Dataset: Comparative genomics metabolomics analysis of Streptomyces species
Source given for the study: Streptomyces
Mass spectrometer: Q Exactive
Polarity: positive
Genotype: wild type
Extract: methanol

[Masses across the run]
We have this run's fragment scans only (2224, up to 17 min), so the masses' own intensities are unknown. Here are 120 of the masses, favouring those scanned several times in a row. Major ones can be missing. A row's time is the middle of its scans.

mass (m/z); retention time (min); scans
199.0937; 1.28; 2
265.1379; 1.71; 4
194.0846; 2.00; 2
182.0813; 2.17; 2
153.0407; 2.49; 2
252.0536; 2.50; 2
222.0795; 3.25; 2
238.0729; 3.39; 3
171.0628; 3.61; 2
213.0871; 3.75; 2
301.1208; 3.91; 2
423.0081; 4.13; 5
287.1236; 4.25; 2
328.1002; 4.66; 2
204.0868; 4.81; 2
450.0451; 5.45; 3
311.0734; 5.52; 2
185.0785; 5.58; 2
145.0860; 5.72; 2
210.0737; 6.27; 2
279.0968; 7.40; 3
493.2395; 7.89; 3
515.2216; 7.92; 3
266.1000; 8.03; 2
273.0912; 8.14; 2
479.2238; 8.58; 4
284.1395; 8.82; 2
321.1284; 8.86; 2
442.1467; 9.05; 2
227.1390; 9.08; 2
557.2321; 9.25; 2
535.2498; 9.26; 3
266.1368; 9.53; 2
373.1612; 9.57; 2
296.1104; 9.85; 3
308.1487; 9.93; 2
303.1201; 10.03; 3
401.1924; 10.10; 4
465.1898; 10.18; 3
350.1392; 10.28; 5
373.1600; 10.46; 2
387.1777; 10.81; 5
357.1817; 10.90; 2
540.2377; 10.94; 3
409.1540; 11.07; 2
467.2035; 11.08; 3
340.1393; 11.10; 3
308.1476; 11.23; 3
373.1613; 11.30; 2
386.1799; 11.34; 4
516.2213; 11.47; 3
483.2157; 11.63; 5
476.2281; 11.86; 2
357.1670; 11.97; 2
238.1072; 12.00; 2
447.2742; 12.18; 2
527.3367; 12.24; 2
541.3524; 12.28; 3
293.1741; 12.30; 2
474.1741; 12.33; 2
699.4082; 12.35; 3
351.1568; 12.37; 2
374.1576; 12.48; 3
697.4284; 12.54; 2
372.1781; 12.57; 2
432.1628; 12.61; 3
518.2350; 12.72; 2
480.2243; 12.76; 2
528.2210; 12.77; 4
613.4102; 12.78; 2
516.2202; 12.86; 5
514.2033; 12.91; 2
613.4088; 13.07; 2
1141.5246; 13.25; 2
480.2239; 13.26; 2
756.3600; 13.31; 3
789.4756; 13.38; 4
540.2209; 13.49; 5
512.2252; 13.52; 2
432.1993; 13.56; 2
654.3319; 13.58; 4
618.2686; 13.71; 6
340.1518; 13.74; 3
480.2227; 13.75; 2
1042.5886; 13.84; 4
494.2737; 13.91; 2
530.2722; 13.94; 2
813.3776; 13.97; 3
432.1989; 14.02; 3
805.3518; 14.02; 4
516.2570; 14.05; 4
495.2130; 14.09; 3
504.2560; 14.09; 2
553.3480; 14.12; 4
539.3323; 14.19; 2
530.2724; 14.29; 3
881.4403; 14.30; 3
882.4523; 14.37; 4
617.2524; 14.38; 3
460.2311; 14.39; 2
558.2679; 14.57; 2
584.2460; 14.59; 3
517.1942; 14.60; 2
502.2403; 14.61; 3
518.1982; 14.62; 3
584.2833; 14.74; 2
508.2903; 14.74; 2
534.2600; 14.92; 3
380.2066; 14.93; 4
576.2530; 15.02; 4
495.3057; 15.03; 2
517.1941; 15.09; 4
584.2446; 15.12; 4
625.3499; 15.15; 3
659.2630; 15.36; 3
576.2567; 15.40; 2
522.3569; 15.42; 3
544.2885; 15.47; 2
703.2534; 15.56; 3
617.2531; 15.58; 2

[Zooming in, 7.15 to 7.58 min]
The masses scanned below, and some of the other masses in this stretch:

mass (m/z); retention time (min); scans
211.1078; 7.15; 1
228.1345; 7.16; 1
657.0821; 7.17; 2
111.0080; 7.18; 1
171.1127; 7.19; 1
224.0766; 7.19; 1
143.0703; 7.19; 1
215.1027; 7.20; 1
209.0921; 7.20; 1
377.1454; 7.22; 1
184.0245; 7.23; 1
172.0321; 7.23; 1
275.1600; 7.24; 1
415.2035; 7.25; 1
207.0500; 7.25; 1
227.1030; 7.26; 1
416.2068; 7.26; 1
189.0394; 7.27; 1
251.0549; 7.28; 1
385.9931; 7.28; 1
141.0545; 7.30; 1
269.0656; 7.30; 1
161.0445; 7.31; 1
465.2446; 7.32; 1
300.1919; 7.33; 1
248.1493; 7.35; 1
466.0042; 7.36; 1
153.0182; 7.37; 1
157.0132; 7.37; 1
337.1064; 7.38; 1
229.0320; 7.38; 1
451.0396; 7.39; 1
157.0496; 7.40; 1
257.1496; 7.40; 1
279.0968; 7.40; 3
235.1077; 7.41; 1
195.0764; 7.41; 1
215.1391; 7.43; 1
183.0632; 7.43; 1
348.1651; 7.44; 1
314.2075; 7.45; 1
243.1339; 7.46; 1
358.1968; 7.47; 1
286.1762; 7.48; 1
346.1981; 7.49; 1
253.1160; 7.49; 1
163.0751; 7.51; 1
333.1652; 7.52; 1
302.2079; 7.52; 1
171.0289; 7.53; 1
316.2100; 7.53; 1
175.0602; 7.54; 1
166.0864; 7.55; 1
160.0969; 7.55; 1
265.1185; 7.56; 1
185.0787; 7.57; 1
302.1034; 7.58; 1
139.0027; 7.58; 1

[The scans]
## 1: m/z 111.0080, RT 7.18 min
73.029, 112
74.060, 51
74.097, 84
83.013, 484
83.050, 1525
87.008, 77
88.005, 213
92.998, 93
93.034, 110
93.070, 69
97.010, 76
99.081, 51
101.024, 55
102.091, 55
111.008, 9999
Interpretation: Neutral losses: CO to 83.013. Low-mass fragments fit 83.013 C4H3O2+. Formula: undetermined. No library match.

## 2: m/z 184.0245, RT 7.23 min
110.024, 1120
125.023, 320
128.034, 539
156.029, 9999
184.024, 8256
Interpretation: Ion C7H6NO5+, likely [M+H]+ of C7H5NO5; structure open. Confidence 0.73.
Chance of each structure for C7H5NO5 [M+H]+: Chelidamic acid, O=C(O)c1cc(=O)cc(C(=O)O)[nH]1 (0.12) | 6-formyloxy-4-oxo-1H-pyridine-2-carboxylic acid, O=COc1cc(=O)cc(C(=O)O)[nH]1 (0.04) | Enaminomycin A, NC1=C(C(=O)O)C(=O)C2OC2C1=O (0.04) | something else (0.80)
Fragment ions: 110.024 = C5H4NO2+ (loss of C2H2O3) | 128.034 = C5H6NO3+ (loss of C2O2) | 156.029 = C6H6NO4+ (loss of CO) | 184.024 = C7H6NO5+ precursor

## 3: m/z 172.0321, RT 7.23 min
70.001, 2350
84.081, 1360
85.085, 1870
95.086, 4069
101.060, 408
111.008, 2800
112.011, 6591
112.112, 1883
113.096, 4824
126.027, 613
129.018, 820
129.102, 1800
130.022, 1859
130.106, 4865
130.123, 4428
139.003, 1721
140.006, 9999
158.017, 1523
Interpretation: Neutral losses: CH4O to 140.006, C2H2O to 130.022, C2H4O2 to 112.011. Formula: undetermined. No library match.

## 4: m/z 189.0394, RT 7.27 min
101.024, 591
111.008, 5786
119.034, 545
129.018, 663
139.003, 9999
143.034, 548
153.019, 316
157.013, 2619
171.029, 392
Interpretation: Ion formula C7H9O6+; adduct and structure open. Confidence 1.00.
Chance of each structure: 2-(methoxycarbonylmethyl)but-2-enedioic acid, COC(=O)CC(=CC(=O)O)C(=O)O as [M+H]+ (0.08) | 2-hydroxy-2-(2-methoxy-2-oxoethyl)butanedioic acid, COC(=O)CC(O)(CC(=O)O)C(=O)O as [M+H-H2O]+ (0.05) | 3-(methoxycarbonyl)pent-2-enedioic acid, COC(=O)C(=CC(=O)O)CC(=O)O as [M+H]+ (0.04) | something else (0.83)
Fragment ions: 101.024 = C4H5O3+ (loss of C3H4O3) | 111.008 = C5H3O3+ (loss of C2H6O3) | 119.034 = C4H7O4+ (loss of C3H2O2) | 129.018 = C5H5O4+ (loss of C2H4O2) | 143.034 = C6H7O4+ (loss of CH2O2) | 157.013 = C6H5O5+ (loss of CH4O)

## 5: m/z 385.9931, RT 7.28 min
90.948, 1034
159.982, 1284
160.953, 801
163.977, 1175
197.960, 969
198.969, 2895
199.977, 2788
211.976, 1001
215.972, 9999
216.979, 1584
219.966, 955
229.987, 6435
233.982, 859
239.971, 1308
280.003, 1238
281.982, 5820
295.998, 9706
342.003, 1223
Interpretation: Likely inorganic or metal-containing ion. Confidence 0.80.

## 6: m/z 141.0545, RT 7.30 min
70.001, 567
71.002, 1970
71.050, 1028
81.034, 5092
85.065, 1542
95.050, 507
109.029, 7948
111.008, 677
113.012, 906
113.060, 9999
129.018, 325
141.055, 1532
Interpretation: Ion C7H9O3+, likely [M+H]+ of C7H8O3; structure open. Confidence 0.77.
Fragment ions: 71.050 = C4H7O+ (loss of C3H2O2) | 81.034 = C5H5O+ (loss of C2H4O2) | 85.065 = C5H9O+ (loss of C2O2) | 95.050 = C6H7O+ (loss of CH2O2) | 109.029 = C6H5O2+ (loss of CH4O) | 111.008 = C5H3O3+ (loss of C2H6) | 113.060 = C6H9O2+ (loss of CO) | 141.055 = C7H9O3+ precursor

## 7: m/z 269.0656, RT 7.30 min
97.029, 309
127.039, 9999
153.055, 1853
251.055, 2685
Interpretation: Ion formula C12H13O7+; adduct and structure open. Confidence 0.96.
Fragment ions: 127.039 = C6H7O3+ | 153.055 = C8H9O3+ | 251.055 = C12H11O6+ (loss of H2O)

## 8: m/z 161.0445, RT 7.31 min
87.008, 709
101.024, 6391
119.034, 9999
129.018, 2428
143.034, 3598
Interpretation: Ion formula C6H9O5+; adduct and structure open. Confidence 1.00.
Fragment ions: 87.008 = C3H3O3+ (loss of C3H6O2) | 101.024 = C4H5O3+ (loss of C2H4O2) | 119.034 = C4H7O4+ (loss of C2H2O) | 129.018 = C5H5O4+ (loss of CH4O) | 143.034 = C6H7O4+ (loss of H2O)

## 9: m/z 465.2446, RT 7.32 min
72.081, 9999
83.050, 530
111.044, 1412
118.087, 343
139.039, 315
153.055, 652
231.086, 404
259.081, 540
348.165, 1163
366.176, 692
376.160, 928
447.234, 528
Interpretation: Tentative formulas, best first: C20H37N2O10+, score 0.87. Top candidate: [M+H]+ of C20H36N2O10. Assuming C20H37N2O10+: peaks explained: 447.234 C20H35N2O9+, 376.160 C16H26NO9+, 366.176 C15H28NO9+, 348.165 C15H26NO8+, 259.081 C11H15O7+, 231.086 C10H15O6+, 153.055 C8H9O3+, 111.044 C6H7O2+, 83.050 C5H7O+, 72.081 C4H10N+. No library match.

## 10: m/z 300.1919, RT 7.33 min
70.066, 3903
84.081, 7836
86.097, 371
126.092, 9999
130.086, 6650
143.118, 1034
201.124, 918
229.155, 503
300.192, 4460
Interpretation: Ion C14H26N3O4+, likely [M+H]+ of C14H25N3O4; structure open. Confidence 0.97. Likely class: Carboxylic acids and derivatives.
Fragment ions: 70.066 = C4H8N+ | 84.081 = C5H10N+ | 126.092 = C7H12NO+ | 130.086 = C6H12NO2+ | 143.118 = C7H15N2O+ | 201.124 = C9H17N2O3+ (loss of C5H9NO) | 229.155 = C11H21N2O3+ (loss of C3H5NO) | 300.192 = C14H26N3O4+ precursor

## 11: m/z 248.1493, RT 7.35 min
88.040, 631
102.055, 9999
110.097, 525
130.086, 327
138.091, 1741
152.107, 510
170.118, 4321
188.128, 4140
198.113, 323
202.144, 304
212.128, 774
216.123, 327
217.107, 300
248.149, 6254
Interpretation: Ion C11H22NO5+, likely [M+H]+ of C11H21NO5; structure open. Confidence 0.96. Likely class: Carboxylic acids and derivatives.
Fragment ions: 88.040 = C3H6NO2+ | 102.055 = C4H8NO2+ | 110.097 = C7H12N+ | 138.091 = C8H12NO+ | 152.107 = C9H14NO+ | 170.118 = C9H16NO2+ (loss of C2H6O3) | 188.128 = C9H18NO3+ (loss of C2H4O2) | 212.128 = C11H18NO3+ (loss of 2 H2O) | 248.149 = C11H22NO5+ precursor

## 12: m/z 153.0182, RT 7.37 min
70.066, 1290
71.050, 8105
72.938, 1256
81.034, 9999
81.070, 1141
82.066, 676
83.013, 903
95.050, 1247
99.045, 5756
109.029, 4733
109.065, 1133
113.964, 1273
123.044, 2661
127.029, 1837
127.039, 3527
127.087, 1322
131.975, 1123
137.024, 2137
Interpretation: Neutral losses: CO2 to 109.029. Low-mass fragments fit 109.029 C6H5O2+, 83.013 C4H3O2+, 81.034 C5H5O+. Formula: undetermined. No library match.

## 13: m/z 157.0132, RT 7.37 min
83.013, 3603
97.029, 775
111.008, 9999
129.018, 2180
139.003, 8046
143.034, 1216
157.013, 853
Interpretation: Ion formula C6H5O5+; adduct and structure open. Confidence 1.00.
Fragment ions: 83.013 = C4H3O2+ (loss of C2H2O3) | 111.008 = C5H3O3+ (loss of CH2O2) | 129.018 = C5H5O4+ (loss of CO) | 157.013 = C6H5O5+ precursor

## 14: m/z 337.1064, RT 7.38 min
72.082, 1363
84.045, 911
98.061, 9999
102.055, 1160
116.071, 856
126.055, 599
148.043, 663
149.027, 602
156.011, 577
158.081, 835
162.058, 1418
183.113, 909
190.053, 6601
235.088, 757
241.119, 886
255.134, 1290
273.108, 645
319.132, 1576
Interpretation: Tentative formulas, best first: C12H21N2O7S+, score 0.84. Top candidate: [M+H]+ of C12H20N2O7S. Assuming C12H21N2O7S+: assigned ions: 273.108 C11H17N2O6+, 255.134 C12H19N2O4+, 241.119 C11H17N2O4+, 190.053 C7H12NO3S+, 183.113 C9H15N2O2+, 162.058 C6H12NO2S+, 158.081 C7H12NO3+, 156.011 C6H6NO2S+, 149.027 C5H9O3S+, 148.043 C5H10NO2S+, 126.055 C6H8NO2+, 116.071 C5H10NO2+, 102.055 C4H8NO2+, 98.061 C5H8NO+, 84.045 C4H6NO+, 72.082 C4H10N+. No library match.

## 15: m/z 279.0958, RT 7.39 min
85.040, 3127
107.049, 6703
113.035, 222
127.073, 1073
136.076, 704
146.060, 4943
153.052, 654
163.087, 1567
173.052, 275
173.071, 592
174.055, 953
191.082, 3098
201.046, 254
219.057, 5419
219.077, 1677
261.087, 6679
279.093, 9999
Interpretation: Low-mass fragments fit 163.087 C9H11N2O+, 136.076 C8H10NO+, 107.049 C7H7O+, 85.040 C3H5N2O+. Formula: undetermined. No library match.

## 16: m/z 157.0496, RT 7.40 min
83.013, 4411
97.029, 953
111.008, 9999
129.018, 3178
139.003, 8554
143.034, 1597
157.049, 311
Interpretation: Ion formula C7H9O4+; adduct and structure open. Confidence 0.99.
Chance of each structure for C7H10O5 [M+H-H2O]+: dimethyl 3-oxopentanedioate, COC(=O)CC(=O)CC(=O)OC (0.20) | something else (0.80)
Fragment ions: 83.013 = C4H3O2+ (loss of C3H6O2) | 97.029 = C5H5O2+ (loss of C2H4O2) | 111.008 = C5H3O3+ (loss of C2H6O) | 129.018 = C5H5O4+ (loss of C2H4) | 143.034 = C6H7O4+ (loss of CH2) | 157.049 = C7H9O4+ precursor

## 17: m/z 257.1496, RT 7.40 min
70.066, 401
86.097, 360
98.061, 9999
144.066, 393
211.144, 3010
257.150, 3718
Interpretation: Ion C12H21N2O4+, likely [M+H]+ of C12H20N2O4; structure open. Confidence 0.89. Likely class: Carboxylic acids and derivatives.
Chance of each structure for C12H20N2O4 [M+H]+: CCC(C)C(NC(=O)C1CCC(=O)N1C)C(=O)O (0.33) | something else (0.67)
Fragment ions: 70.066 = C4H8N+ | 98.061 = C5H8NO+ | 211.144 = C11H19N2O2+ (loss of CH2O2) | 257.150 = C12H21N2O4+ precursor

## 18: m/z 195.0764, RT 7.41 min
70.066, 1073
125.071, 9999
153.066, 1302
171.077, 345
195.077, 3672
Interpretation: Ion formula C9H11N2O3+; adduct and structure open. Confidence 1.00.
Fragment ions: 70.066 = C4H8N+ | 125.071 = C6H9N2O+ (loss of C3H2O2) | 153.066 = C7H9N2O2+ (loss of C2H2O) | 195.077 = C9H11N2O3+ precursor

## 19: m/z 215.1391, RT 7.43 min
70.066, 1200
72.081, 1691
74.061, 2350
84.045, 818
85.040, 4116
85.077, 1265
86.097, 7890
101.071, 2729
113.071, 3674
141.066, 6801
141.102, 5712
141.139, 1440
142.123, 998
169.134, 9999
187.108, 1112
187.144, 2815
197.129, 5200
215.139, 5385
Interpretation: Ion formula C10H19N2O3+; adduct and structure open. Possibly formed in the source. Confidence 1.00.
Fragment ions: 70.066 = C4H8N+ | 72.081 = C4H10N+ | 74.061 = C3H8NO+ | 84.045 = C4H6NO+ | 85.040 = C3H5N2O+ | 85.077 = C4H9N2+ | 86.097 = C5H12N+ | 101.071 = C4H9N2O+ | 113.071 = C5H9N2O+ | 141.066 = C6H9N2O2+ (loss of C4H10O) | 141.102 = C7H13N2O+ (loss of C3H6O2) | 141.139 = C8H17N2+ (loss of C2H2O3) | 142.123 = C8H16NO+ (loss of C2H3NO2) | 169.134 = C9H17N2O+ (loss of CH2O2) | 187.108 = C8H15N2O3+ (loss of C2H4) | 187.144 = C9H19N2O2+ (loss of CO) | 197.129 = C10H17N2O2+ (loss of H2O) | 215.139 = C10H19N2O3+ precursor

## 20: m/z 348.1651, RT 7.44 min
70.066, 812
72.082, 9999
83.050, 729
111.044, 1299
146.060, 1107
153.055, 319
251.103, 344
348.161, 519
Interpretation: Low-mass fragments fit 111.044 C6H7O2+, 83.050 C5H7O+. Formula: undetermined. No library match.

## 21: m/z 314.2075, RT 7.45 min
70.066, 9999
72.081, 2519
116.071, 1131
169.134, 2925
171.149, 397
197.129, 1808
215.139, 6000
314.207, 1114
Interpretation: Ion C15H28N3O4+, likely [M+H]+ of C15H27N3O4; structure open. Confidence 0.99. Likely class: Carboxylic acids and derivatives.
Chance of each structure for C15H27N3O4 [M+H]+: Val-Pro-Val, CC(C)C(N)C(=O)N1CCCC1C(=O)NC(C(=O)O)C(C)C (0.22) | Pro-Val-Val, CC(C)C(NC(=O)C(NC(=O)C1CCCN1)C(C)C)C(=O)O (0.08) | Val-Val-Pro, CC(C)C(N)C(=O)NC(C(=O)N1CCCC1C(=O)O)C(C)C (0.06) | something else (0.64)
Fragment ions: 70.066 = C4H8N+ | 72.081 = C4H10N+ | 116.071 = C5H10NO2+ | 169.134 = C9H17N2O+ | 197.129 = C10H17N2O2+ | 215.139 = C10H19N2O3+ (loss of C5H9NO) | 314.207 = C15H28N3O4+ precursor

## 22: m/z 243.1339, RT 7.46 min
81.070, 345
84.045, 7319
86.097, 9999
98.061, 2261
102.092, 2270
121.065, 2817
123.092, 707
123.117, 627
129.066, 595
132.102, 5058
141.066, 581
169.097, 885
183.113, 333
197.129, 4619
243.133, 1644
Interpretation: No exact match. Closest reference: Pyroglutamylvaline, CC(C)C(NC(=O)C1CCC(=O)N1)C(=O)O ([M+H]+ 229.1183), shifted by +14.0157 (+CH2). Formula C11H18N2O4, [M+H]+. Treat the relationship as a lead only.
Fragment ions: 84.045 = C4H6NO+ | 86.097 = C5H12N+ | 98.061 = C5H8NO+ | 129.066 = C5H9N2O2+ | 132.102 = C6H14NO2+ | 183.113 = C9H15N2O2+ (loss of C2H4O2) | 197.129 = C10H17N2O2+ (loss of CH2O2) | 243.133 = C11H19N2O4+ precursor

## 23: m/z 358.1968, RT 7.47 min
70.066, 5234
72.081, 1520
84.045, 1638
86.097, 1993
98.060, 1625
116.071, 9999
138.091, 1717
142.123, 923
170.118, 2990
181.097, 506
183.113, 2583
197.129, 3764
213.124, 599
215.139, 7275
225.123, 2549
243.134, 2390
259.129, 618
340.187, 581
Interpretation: Ion C16H28N3O6+, likely [M+H]+ of C16H27N3O6; structure open. Confidence 0.95. Likely class: Carboxylic acids and derivatives.
Fragment ions: 70.066 = C4H8N+ | 72.081 = C4H10N+ | 84.045 = C4H6NO+ | 86.097 = C5H12N+ | 98.060 = C5H8NO+ | 116.071 = C5H10NO2+ | 138.091 = C8H12NO+ | 142.123 = C8H16NO+ | 170.118 = C9H16NO2+ | 181.097 = C9H13N2O2+ | 183.113 = C9H15N2O2+ | 197.129 = C10H17N2O2+ | 213.124 = C10H17N2O3+ | 215.139 = C10H19N2O3+ | 225.123 = C11H17N2O3+ | 243.134 = C11H19N2O4+ | 259.129 = C11H19N2O5+ (loss of C5H9NO) | 340.187 = C16H26N3O5+ (loss of H2O)

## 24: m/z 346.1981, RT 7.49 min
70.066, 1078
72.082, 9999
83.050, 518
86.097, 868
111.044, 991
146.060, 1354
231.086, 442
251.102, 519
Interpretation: Ion C15H28N3O6+, likely [M+H]+ of C15H27N3O6; structure open. This scan alone may not settle the call. Confidence 0.80.
Fragment ions: 70.066 = C4H8N+ | 72.082 = C4H10N+ | 83.050 = C5H7O+ | 86.097 = C5H12N+ | 111.044 = C6H7O2+ | 146.060 = C9H8NO+ | 231.086 = C10H15O6+ | 251.102 = C12H15N2O4+

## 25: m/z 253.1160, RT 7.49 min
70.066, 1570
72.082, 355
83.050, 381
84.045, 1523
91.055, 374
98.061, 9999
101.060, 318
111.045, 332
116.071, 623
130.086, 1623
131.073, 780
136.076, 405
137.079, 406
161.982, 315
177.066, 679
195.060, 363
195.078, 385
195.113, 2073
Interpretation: Low-mass fragments fit 130.086 C6H12NO2+, 116.071 C5H10NO2+, 98.061 C5H8NO+, 84.045 C4H6NO+. Commonly read as 84.045 (glutamate or glutamine fragment), though other structures fit. Formula: undetermined. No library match.

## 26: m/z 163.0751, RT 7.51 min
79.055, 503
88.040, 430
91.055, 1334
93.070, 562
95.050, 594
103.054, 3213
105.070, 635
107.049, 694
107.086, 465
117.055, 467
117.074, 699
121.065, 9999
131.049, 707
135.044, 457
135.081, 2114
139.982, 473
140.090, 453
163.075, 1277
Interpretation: Ion formula C10H11O2+; adduct and structure open. Confidence 1.00.
Chance of each structure for C10H12O3 [M+H-H2O]+: COC(=O)C(O)Cc1ccccc1 (0.18) | something else (0.82)
Fragment ions: 79.055 = C6H7+ (loss of C4H4O2) | 91.055 = C7H7+ (loss of C3H4O2) | 93.070 = C7H9+ (loss of C3H2O2) | 95.050 = C6H7O+ (loss of C4H4O) | 103.054 = C8H7+ (loss of C2H4O2) | 105.070 = C8H9+ (loss of C2H2O2) | 107.049 = C7H7O+ (loss of C3H4O) | 107.086 = C8H11+ (loss of C2O2) | 121.065 = C8H9O+ (loss of C2H2O) | 131.049 = C9H7O+ (loss of CH4O) | 135.044 = C8H7O2+ (loss of C2H4) | 135.081 = C9H11O+ (loss of CO) | 163.075 = C10H11O2+ precursor

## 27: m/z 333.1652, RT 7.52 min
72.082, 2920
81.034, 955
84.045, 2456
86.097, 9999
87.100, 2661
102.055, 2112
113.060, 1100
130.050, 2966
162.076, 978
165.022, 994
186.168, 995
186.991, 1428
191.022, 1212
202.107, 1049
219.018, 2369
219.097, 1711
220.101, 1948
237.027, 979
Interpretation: Tentative formulas, best first: C14H25N2O7+, score 0.68. Top candidate: [M+H]+ of C14H24N2O7. Assuming C14H25N2O7+: assigned ions: 219.097 C8H15N2O5+, 202.107 C9H16NO4+, 162.076 C6H12NO4+, 130.050 C5H8NO3+, 113.060 C6H9O2+, 102.055 C4H8NO2+, 86.097 C5H12N+, 84.045 C4H6NO+, 81.034 C5H5O+, 72.082 C4H10N+. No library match.

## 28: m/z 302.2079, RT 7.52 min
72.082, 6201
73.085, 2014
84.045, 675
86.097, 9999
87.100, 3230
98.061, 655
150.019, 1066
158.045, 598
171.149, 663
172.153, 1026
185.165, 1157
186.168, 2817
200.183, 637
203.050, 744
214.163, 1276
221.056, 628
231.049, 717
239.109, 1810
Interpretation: Ion C14H28N3O4+, likely [M+H]+ of C14H27N3O4; structure open. Confidence 0.94.
Fragment ions: 72.082 = C4H10N+ | 84.045 = C4H6NO+ | 86.097 = C5H12N+ | 98.061 = C5H8NO+ | 150.019 = C7H4NO3+ | 158.045 = C6H8NO4+ | 171.149 = C9H19N2O+ | 185.165 = C10H21N2O+

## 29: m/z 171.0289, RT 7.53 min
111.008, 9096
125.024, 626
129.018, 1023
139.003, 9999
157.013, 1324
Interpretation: Ion formula C7H7O5+; adduct and structure open. Confidence 1.00.
Fragment ions: 111.008 = C5H3O3+ (loss of C2H4O2) | 125.024 = C6H5O3+ (loss of CH2O2) | 129.018 = C5H5O4+ (loss of C2H2O) | 157.013 = C6H5O5+ (loss of CH2)

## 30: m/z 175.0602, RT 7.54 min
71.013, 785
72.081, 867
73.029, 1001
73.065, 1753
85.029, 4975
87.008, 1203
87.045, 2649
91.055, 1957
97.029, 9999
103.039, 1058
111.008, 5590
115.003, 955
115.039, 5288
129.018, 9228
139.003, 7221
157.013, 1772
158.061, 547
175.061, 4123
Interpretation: Ion formula C7H11O5+; adduct and structure open. Confidence 0.99.
Fragment ions: 71.013 = C3H3O2+ | 73.029 = C3H5O2+ | 73.065 = C4H9O+ | 85.029 = C4H5O2+ (loss of C3H6O3) | 87.008 = C3H3O3+ (loss of C4H8O2) | 87.045 = C4H7O2+ (loss of C3H4O3) | 97.029 = C5H5O2+ (loss of C2H6O3) | 103.039 = C4H7O3+ (loss of C3H4O2) | 111.008 = C5H3O3+ | 115.003 = C4H3O4+ (loss of C3H8O) | 115.039 = C5H7O3+ (loss of C2H4O2) | 129.018 = C5H5O4+ (loss of C2H6O) | 175.061 = C7H11O5+ precursor

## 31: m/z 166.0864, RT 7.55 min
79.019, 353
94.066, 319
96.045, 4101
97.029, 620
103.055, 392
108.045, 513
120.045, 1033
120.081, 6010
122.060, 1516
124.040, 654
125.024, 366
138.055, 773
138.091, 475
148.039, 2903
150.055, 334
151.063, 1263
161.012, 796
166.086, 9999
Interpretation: Ion C9H12NO2+, likely [M+H]+ of C9H11NO2; structure open. Confidence 0.92.
Chance of each structure for C9H11NO2 [M+H]+: Phenylalanine, NC(Cc1ccccc1)C(=O)O (0.27) | something else (0.73)
Fragment ions: 79.019 = C5H3O+ (loss of C4H9NO) | 94.066 = C6H8N+ (loss of C3H4O2) | 96.045 = C5H6NO+ (loss of C4H6O) | 97.029 = C5H5O2+ (loss of C4H7N) | 103.055 = C8H7+ (loss of CH5NO2) | 108.045 = C6H6NO+ (loss of C3H6O) | 120.045 = C7H6NO+ (loss of C2H6O) | 120.081 = C8H10N+ (loss of CH2O2) | 122.060 = C7H8NO+ (loss of C2H4O) | 124.040 = C6H6NO2+ (loss of C3H6) | 138.055 = C7H8NO2+ (loss of C2H4) | 138.091 = C8H12NO+ (loss of CO) | 150.055 = C8H8NO2+ (loss of CH4) | 151.063 = C8H9NO2+• | 166.086 = C9H12NO2+ precursor

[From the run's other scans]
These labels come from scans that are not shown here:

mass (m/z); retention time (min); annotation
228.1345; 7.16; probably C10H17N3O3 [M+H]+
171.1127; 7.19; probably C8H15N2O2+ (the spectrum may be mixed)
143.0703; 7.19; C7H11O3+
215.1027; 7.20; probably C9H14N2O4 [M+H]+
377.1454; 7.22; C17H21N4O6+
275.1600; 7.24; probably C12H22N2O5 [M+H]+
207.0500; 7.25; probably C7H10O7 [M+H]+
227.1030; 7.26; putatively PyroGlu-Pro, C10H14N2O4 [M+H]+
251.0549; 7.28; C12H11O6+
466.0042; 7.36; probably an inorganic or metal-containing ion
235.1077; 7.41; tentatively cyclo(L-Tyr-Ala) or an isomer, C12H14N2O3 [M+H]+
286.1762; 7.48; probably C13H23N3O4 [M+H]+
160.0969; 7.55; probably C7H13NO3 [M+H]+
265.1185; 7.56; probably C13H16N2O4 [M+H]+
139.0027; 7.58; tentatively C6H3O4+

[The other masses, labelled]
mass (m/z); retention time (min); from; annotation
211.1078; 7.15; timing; probably [M+H-NH3]+ of the molecule that gives 228.1345 (C10H17N3O3)
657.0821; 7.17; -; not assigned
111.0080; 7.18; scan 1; not assigned
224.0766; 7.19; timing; probably [M+NH4]+ of the molecule that gives 207.0500 (C7H10O7)
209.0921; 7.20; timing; probably [M+H-H2O]+ of the molecule that gives 227.1030 (putatively PyroGlu-Pro)
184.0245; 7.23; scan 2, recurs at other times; probably C7H5NO5 [M+H]+ (perhaps background, or a peak's tail)
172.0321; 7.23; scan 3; not assigned
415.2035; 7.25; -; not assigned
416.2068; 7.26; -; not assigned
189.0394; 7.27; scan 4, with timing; probably [M+H-H2O]+ of the molecule that gives 207.0500 (C7H10O7)
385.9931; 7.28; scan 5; probably an inorganic or metal-containing ion
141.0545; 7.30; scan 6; probably C7H8O3 [M+H]+
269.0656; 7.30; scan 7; C12H13O7+
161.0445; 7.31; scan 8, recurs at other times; C6H9O5+ (perhaps background, or a peak's tail)
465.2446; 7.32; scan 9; not assigned
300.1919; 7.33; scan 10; probably C14H25N3O4 [M+H]+
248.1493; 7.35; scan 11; probably C11H21NO5 [M+H]+
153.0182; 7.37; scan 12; not assigned
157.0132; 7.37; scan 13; C6H5O5+
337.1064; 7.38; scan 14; not assigned
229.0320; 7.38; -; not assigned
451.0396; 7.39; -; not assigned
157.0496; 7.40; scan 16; C7H9O4+
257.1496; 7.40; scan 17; probably C12H20N2O4 [M+H]+
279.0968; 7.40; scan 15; not assigned
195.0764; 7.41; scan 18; C9H11N2O3+
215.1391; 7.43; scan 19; C10H19N2O3+
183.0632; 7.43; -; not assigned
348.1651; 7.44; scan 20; not assigned
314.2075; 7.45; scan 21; probably C15H27N3O4 [M+H]+
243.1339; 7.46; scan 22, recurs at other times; probably C11H18N2O4 [M+H]+ (perhaps background, or a peak's tail)
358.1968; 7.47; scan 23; probably C16H27N3O6 [M+H]+
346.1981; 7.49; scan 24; probably C15H27N3O6 [M+H]+
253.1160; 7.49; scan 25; not assigned
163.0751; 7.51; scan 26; C10H11O2+
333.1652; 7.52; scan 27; not assigned
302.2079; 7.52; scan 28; probably C14H27N3O4 [M+H]+
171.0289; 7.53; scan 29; C7H7O5+
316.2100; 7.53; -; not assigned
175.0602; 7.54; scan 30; C7H11O5+
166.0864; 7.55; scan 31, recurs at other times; probably C9H11NO2 [M+H]+ (perhaps background, or a peak's tail)
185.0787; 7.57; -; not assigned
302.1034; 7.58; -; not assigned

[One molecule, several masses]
- At 7.16 min, 2 masses probably come from one molecule, C10H17N3O3: 228.1345 [M+H]+ and 211.1078 [M+H-NH3]+.
- At 7.25 min, 3 masses probably come from one molecule, C7H10O7: 207.0500 [M+H]+, 224.0766 [M+NH4]+ and 189.0394 [M+H-H2O]+.
- At 7.26 min, 2 masses probably come from one molecule, putatively PyroGlu-Pro (C10H14N2O4): 227.1030 [M+H]+ and 209.0921 [M+H-H2O]+.